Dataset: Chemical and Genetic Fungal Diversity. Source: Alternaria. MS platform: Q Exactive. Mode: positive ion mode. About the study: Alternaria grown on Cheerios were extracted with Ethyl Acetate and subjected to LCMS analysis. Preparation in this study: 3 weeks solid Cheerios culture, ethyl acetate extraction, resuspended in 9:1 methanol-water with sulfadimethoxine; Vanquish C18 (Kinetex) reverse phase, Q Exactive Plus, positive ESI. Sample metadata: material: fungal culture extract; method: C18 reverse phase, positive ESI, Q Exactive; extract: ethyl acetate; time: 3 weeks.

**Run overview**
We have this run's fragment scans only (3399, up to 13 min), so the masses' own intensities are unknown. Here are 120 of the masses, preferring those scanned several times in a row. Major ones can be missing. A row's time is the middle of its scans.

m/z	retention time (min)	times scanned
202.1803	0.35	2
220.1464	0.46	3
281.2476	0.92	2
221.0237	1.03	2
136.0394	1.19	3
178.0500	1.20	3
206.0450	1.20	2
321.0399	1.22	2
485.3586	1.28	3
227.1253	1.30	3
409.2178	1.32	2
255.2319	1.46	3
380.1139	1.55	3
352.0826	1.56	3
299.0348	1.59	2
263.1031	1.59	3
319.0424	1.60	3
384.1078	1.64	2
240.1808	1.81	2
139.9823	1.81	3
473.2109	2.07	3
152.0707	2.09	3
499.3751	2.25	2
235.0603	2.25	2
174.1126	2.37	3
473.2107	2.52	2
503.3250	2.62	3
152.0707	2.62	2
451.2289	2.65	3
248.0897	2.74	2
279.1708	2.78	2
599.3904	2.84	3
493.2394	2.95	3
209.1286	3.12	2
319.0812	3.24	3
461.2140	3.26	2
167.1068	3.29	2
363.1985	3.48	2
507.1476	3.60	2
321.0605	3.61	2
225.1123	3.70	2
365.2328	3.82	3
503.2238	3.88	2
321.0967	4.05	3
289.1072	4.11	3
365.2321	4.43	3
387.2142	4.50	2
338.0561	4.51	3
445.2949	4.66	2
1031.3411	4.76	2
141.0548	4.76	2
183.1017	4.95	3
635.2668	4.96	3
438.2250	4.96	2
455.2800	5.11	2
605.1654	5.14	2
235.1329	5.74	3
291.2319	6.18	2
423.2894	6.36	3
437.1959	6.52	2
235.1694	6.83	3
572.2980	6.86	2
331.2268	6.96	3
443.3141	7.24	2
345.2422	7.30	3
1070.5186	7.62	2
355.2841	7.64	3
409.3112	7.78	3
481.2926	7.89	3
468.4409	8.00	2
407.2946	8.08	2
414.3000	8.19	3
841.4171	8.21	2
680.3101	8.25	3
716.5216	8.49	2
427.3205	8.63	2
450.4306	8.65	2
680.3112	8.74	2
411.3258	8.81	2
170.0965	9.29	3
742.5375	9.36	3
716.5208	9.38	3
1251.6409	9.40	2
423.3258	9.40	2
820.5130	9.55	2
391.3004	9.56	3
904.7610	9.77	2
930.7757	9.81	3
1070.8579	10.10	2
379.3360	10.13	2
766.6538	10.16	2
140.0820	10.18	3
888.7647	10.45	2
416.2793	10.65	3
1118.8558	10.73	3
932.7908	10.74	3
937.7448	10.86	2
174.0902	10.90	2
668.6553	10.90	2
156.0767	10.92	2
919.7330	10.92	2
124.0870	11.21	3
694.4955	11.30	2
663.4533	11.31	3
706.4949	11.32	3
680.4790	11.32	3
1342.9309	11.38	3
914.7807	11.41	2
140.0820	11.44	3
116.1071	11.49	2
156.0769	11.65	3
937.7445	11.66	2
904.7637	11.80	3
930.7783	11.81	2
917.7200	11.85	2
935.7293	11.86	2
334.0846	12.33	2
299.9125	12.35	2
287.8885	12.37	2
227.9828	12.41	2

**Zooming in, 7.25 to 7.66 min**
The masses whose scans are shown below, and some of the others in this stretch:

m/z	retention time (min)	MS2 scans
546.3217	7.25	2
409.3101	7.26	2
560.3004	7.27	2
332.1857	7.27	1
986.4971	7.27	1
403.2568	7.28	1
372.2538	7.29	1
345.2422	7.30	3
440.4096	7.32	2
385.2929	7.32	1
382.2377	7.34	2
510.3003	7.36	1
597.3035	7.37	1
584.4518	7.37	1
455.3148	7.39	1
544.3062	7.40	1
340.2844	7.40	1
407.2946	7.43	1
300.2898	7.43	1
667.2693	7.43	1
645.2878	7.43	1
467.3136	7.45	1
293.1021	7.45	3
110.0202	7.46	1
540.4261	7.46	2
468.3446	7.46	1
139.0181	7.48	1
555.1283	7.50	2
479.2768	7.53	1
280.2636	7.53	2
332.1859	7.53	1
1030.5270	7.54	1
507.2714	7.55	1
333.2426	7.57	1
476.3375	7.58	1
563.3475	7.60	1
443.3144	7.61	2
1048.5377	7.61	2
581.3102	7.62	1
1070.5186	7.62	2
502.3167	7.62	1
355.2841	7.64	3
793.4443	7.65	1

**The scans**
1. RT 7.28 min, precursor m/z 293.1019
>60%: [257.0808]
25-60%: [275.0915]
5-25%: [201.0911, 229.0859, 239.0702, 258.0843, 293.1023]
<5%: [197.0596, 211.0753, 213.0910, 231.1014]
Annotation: Level 3: C15H16O6 | [M+H]+ | Altenuene or isomer | COc1cc(O)c2c(c1)C1=CC(O)C(O)CC1(C)OC2=O. Class: Benzopyrans.
Peaks: 197.0596 C13H9O2+; 201.0911 C13H13O2+ loss of C2H4O4; 211.0753 C14H11O2+; 213.0910 C14H13O2+ loss of CH4O4; 229.0859 C14H13O3+ loss of CH2O2 + H2O; 231.1014 C14H15O3+ loss of CH2O3; 239.0702 C15H11O3+ loss of 3 H2O; 257.0808 C15H13O4+ loss of 2 H2O; 275.0915 C15H15O5+ loss of H2O; 293.1023 C15H17O6+ (precursor)

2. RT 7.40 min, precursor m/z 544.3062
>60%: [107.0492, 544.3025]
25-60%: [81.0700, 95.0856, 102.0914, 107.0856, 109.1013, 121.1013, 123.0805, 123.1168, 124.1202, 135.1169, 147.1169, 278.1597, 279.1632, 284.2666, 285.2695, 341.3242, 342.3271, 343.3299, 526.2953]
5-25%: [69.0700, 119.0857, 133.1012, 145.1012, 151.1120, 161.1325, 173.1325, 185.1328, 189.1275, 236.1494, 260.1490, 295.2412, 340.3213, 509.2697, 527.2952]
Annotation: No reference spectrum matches. No confident formula. Precursor loses H2O to 526.2953, H2O + NH3 to 509.2697. Fragments with one fitting formula: 173.1325 C13H17+, 161.1325 C12H17+, 151.1120 C10H15O+, 147.1169 C11H15+, 145.1012 C11H13+, 135.1169 C10H15+, 133.1012 C10H13+, 123.1168 C9H15+, 123.0805 C8H11O+, 121.1013 C9H13+, 119.0857 C9H11+, 109.1013 C8H13+, 107.0856 C8H11+, 107.0492 C7H7O+, 102.0914 C5H12NO+, 95.0856 C7H11+, 81.0700 C6H9+, 69.0700 C5H9+.

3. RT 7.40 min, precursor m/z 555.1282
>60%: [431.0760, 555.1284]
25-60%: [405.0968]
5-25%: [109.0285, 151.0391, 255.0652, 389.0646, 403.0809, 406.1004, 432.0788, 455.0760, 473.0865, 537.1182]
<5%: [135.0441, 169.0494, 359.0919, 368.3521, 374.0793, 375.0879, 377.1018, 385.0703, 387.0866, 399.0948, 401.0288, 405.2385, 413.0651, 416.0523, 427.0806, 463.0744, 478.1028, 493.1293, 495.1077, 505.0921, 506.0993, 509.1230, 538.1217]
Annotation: C31H23O10+; most likely C31H22O10 as [M+H]+. No structure assigned.
Peaks: 109.0285 C6H5O2+; 135.0441 C8H7O2+; 151.0391 C8H7O3+; 255.0652 C15H11O4+; 359.0919 C22H15O5+; 377.1018 C22H17O6+; 385.0703 C23H13O6+; 387.0866 C23H15O6+; 389.0646 C22H13O7+; 403.0809 C23H15O7+; 405.0968 C23H17O7+; 427.0806 C25H15O7+; 431.0760 C24H15O8+; 455.0760 C26H15O8+; 473.0865 C26H17O9+ loss of C5H6O; 495.1077 C29H19O8+ loss of C2H4O2; 505.0921 C30H17O8+; 537.1182 C31H21O9+ loss of H2O; 555.1284 C31H23O10+ (precursor)

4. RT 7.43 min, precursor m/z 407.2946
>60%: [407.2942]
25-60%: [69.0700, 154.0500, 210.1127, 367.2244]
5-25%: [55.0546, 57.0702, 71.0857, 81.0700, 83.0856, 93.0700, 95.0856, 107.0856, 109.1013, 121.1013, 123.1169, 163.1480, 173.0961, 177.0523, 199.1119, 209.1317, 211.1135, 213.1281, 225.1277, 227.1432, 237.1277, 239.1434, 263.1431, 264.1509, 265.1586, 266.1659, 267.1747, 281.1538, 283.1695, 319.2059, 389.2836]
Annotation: Ion formula C28H39O2+; adduct and structure open. This ion alone may not settle the call.
Peaks: 55.0546 C4H7+; 57.0702 C4H9+; 69.0700 C5H9+; 71.0857 C5H11+; 81.0700 C6H9+; 83.0856 C6H11+; 93.0700 C7H9+; 95.0856 C7H11+; 107.0856 C8H11+; 109.1013 C8H13+; 121.1013 C9H13+; 123.1169 C9H15+; 163.1480 C12H19+; 173.0961 C12H13O+; 199.1119 C14H15O+; 209.1317 C16H17+; 213.1281 C15H17O+; 225.1277 C16H17O+; 227.1432 C16H19O+; 237.1277 C17H17O+; 239.1434 C17H19O+; 263.1431 C19H19O+; 264.1509 C19H20O+•; 265.1586 C19H21O+; 266.1659 C19H22O+•; 267.1747 C19H23O+; 281.1538 C19H21O2+; 283.1695 C19H23O2+; 319.2059 C23H27O+ loss of C5H12O; 389.2836 C28H37O+ loss of H2O; 407.2942 C28H39O2+ (precursor)

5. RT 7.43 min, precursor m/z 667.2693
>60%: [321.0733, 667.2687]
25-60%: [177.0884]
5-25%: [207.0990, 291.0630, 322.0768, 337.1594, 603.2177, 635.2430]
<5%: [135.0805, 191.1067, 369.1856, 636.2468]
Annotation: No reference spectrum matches. No confident formula. Precursor loses CH4O to 635.2430.

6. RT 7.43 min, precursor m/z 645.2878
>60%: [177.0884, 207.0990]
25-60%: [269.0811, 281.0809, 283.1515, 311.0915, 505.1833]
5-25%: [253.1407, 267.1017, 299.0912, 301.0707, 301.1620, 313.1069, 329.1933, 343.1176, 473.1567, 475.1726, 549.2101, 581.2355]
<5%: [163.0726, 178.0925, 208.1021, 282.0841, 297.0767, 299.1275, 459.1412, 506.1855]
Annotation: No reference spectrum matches. No confident formula.

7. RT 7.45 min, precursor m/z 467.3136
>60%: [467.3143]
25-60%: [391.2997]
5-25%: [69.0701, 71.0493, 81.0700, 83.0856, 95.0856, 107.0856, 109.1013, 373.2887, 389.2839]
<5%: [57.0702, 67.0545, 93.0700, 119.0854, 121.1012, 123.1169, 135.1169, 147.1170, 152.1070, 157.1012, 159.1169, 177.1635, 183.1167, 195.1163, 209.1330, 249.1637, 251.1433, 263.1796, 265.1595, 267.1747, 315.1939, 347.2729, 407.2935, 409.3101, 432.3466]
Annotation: Tentative composition C28H44NaO4+. This ion alone may not settle the call.
Peaks: 57.0702 C4H9+; 67.0545 C5H7+; 69.0701 C5H9+; 71.0493 C4H7O+; 81.0700 C6H9+; 83.0856 C6H11+; 93.0700 C7H9+; 95.0856 C7H11+; 107.0856 C8H11+; 109.1013 C8H13+; 119.0854 C9H11+; 121.1012 C9H13+; 123.1169 C9H15+; 135.1169 C10H15+; 147.1170 C11H15+; 157.1012 C12H13+; 159.1169 C12H15+; 177.1635 C13H21+; 183.1167 C14H15+; 195.1163 C15H15+; 209.1330 C16H17+; 249.1637 C19H21+; 251.1433 C18H19O+; 267.1747 C19H23O+; 315.1939 C18H28NaO3+; 347.2729 C26H35+; 373.2887 C28H37+; 389.2839 C28H37O+; 391.2997 C28H39O+; 409.3101 C28H41O2+; 467.3143 C28H44NaO4+ (precursor)

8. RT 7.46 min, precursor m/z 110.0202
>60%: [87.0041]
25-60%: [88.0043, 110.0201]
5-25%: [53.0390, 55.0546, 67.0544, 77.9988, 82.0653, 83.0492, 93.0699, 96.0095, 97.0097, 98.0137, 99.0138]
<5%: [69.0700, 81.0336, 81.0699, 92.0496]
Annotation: Likely inorganic or metal-containing ion. A better scan would help confirm this.

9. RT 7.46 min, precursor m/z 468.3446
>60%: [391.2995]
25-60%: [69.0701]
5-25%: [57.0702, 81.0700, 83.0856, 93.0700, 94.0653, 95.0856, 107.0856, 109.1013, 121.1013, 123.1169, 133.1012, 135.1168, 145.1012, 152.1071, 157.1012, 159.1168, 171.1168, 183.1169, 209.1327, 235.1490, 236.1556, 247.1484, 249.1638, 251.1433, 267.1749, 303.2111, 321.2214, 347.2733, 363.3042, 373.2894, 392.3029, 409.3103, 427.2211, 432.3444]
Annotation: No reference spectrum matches. No confident formula. Fragments with one fitting formula: 171.1168 C13H15+, 159.1168 C12H15+, 157.1012 C12H13+, 152.1071 C9H14NO+, 145.1012 C11H13+, 135.1168 C10H15+, 133.1012 C10H13+, 123.1169 C9H15+, 121.1013 C9H13+, 109.1013 C8H13+, 107.0856 C8H11+, 95.0856 C7H11+, 94.0653 C6H8N+, 93.0700 C7H9+, 83.0856 C6H11+, 81.0700 C6H9+, 69.0701 C5H9+, 57.0702 C4H9+.

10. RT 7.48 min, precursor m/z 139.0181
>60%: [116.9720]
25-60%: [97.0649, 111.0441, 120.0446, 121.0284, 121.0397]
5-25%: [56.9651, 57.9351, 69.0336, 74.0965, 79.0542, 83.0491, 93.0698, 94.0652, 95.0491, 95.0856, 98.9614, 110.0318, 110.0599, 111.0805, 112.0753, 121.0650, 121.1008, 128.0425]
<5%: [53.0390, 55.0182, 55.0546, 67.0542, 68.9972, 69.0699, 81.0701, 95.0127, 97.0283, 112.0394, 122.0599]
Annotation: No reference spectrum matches. No confident formula.

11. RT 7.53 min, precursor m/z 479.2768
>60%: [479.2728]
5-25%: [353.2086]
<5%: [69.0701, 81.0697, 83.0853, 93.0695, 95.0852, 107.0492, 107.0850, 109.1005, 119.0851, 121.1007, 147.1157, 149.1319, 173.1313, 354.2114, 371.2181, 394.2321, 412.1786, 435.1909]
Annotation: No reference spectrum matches. No confident formula. Fragments with one fitting formula: 107.0492 C7H7O+, 95.0852 C7H11+, 83.0853 C6H11+, 81.0697 C6H9+, 69.0701 C5H9+.

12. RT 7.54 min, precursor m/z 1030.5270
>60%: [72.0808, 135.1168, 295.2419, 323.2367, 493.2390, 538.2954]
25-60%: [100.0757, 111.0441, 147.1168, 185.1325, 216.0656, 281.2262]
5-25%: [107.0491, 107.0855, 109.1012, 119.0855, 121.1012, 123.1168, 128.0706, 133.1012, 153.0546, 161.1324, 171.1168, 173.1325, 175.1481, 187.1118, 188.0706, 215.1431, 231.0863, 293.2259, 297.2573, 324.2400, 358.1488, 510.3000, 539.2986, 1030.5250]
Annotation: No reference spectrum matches. No confident formula. Fragments with one fitting formula: 173.1325 C13H17+, 171.1168 C13H15+, 161.1324 C12H17+, 153.0546 C8H9O3+, 147.1168 C11H15+, 135.1168 C10H15+, 133.1012 C10H13+, 128.0706 C6H10NO2+, 123.1168 C9H15+, 121.1012 C9H13+, 119.0855 C9H11+, 111.0441 C6H7O2+, 109.1012 C8H13+, 107.0855 C8H11+, 107.0491 C7H7O+, 100.0757 C5H10NO+, 72.0808 C4H10N+.

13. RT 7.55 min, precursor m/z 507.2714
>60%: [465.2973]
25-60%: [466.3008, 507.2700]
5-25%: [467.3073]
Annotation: Ion formula C29H40NaO6+; adduct and structure open. This ion alone may not settle the call. Some main peaks are unassigned, so the spectrum may be mixed.

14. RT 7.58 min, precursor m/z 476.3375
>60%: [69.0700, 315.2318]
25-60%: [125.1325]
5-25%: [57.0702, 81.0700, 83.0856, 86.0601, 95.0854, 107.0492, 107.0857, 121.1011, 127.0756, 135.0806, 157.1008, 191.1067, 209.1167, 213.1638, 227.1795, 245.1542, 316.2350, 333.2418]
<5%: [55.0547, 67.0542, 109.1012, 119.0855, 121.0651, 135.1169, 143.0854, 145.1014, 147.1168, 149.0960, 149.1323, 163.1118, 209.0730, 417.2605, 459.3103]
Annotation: Tentative composition C28H46NO5+.
Peaks: 57.0702 C4H9+; 67.0542 C5H7+; 69.0700 C5H9+; 81.0700 C6H9+; 83.0856 C6H11+; 95.0854 C7H11+; 107.0492 C7H7O+; 107.0857 C8H11+; 109.1012 C8H13+; 119.0855 C9H11+; 121.1011 C9H13+; 125.1325 C9H17+; 127.0756 C7H11O2+; 135.0806 C9H11O+; 135.1169 C10H15+; 143.0854 C11H11+; 145.1014 C11H13+; 149.1323 C11H17+; 157.1008 C12H13+; 163.1118 C11H15O+; 191.1067 C12H15O2+; 209.1167 C12H17O3+; 213.1638 C16H21+; 227.1795 C17H23+; 245.1542 C16H21O2+; 315.2318 C21H31O2+; 333.2418 C21H33O3+

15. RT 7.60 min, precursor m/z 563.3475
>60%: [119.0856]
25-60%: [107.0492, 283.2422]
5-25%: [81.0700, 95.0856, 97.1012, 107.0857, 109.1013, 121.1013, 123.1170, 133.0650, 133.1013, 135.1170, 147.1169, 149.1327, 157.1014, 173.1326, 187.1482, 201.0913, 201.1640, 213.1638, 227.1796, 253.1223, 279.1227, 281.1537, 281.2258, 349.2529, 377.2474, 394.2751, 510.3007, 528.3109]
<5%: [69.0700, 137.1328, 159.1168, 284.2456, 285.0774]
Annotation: C34H47N2O5+; most likely C34H43NO5 as [M+NH4]+. No structure assigned.
Peaks: 69.0700 C5H9+; 81.0700 C6H9+; 95.0856 C7H11+; 97.1012 C7H13+; 107.0492 C7H7O+; 107.0857 C8H11+; 109.1013 C8H13+; 119.0856 C9H11+; 121.1013 C9H13+; 123.1170 C9H15+; 133.0650 C9H9O+; 133.1013 C10H13+; 135.1170 C10H15+; 137.1328 C10H17+; 147.1169 C11H15+; 149.1327 C11H17+; 157.1014 C12H13+; 159.1168 C12H15+; 173.1326 C13H17+; 187.1482 C14H19+; 201.0913 C13H13O2+; 201.1640 C15H21+; 213.1638 C16H21+; 227.1796 C17H23+; 253.1223 C17H17O2+; 279.1227 C15H19O5+; 281.1537 C19H21O2+; 281.2258 C21H29+; 283.2422 C21H31+; 349.2529 C25H33O+; 377.2474 C26H33O2+; 394.2751 C26H36NO2+; 510.3007 C34H40NO3+ loss of 2 H2O + NH3; 528.3109 C34H42NO4+ loss of H2O + NH3

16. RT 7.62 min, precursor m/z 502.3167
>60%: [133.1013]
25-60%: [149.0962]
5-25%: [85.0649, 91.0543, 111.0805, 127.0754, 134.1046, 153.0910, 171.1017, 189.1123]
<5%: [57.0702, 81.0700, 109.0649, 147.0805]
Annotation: C29H40O6, [M+NH4]+: CCCc1ccc(C2OC(C(O)CO)C3OC(c4ccc(CCC)cc4)OC(CCC)C3O2)cc1 or an isomer (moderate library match). Compound class: Benzene and substituted derivatives.
Peaks: 85.0649 C5H9O+; 91.0543 C7H7+; 109.0649 C7H9O+; 133.1013 C10H13+; 147.0805 C10H11O+; 149.0962 C10H13O+; 153.0910 C9H13O2+; 171.1017 C9H15O3+; 189.1123 C9H17O4+

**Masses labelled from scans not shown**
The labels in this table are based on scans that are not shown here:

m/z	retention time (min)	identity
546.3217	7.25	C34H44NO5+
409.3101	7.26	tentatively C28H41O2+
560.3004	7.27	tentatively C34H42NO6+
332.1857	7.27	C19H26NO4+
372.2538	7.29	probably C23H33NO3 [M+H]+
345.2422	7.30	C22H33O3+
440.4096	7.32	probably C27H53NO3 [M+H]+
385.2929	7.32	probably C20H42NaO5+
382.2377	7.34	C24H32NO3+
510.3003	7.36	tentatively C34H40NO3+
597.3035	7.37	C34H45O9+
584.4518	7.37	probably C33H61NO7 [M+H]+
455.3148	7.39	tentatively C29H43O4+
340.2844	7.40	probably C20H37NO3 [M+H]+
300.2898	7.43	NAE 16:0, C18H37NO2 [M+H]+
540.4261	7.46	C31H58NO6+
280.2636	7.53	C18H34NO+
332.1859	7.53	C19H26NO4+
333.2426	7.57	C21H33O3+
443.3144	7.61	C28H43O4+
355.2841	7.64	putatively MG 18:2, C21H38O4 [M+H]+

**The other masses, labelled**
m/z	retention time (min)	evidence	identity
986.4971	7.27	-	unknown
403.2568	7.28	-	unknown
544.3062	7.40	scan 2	unknown
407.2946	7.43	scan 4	probably C28H39O2+
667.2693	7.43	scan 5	unknown
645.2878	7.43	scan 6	unknown
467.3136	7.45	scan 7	tentatively C28H44NaO4+
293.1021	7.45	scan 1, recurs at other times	tentatively Altenuene or an isomer, C15H16O6 [M+H]+ (perhaps background, or a peak's tail)
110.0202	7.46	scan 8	probably an inorganic or metal-containing ion
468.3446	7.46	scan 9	unknown
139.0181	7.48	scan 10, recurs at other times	unknown (perhaps background, or a peak's tail)
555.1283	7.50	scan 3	probably C31H22O10 [M+H]+
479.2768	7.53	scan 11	unknown
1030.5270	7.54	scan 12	unknown
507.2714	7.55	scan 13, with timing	probably [M+Na]+ of the molecule that gives 502.3167 (C29H40O6)
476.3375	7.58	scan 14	tentatively C28H46NO5+
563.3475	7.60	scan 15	probably C34H43NO5 [M+NH4]+
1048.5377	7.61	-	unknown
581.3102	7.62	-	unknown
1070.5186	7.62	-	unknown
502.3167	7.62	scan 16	tentatively CCCc1ccc(C2OC(C(O)CO)C3OC(c4ccc(CCC)cc4)OC(CCC)C3O2)cc1 or an isomer, C29H40O6 [M+NH4]+
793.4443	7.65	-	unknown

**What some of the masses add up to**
- At 7.62 min, 2 masses probably come from one molecule, tentatively CCCc1ccc(C2OC(C(O)CO)C3OC(c4ccc(CCC)cc4)OC(CCC)C3O2)cc1 or an isomer (C29H40O6): 502.3167 [M+NH4]+ and 507.2714 [M+Na]+.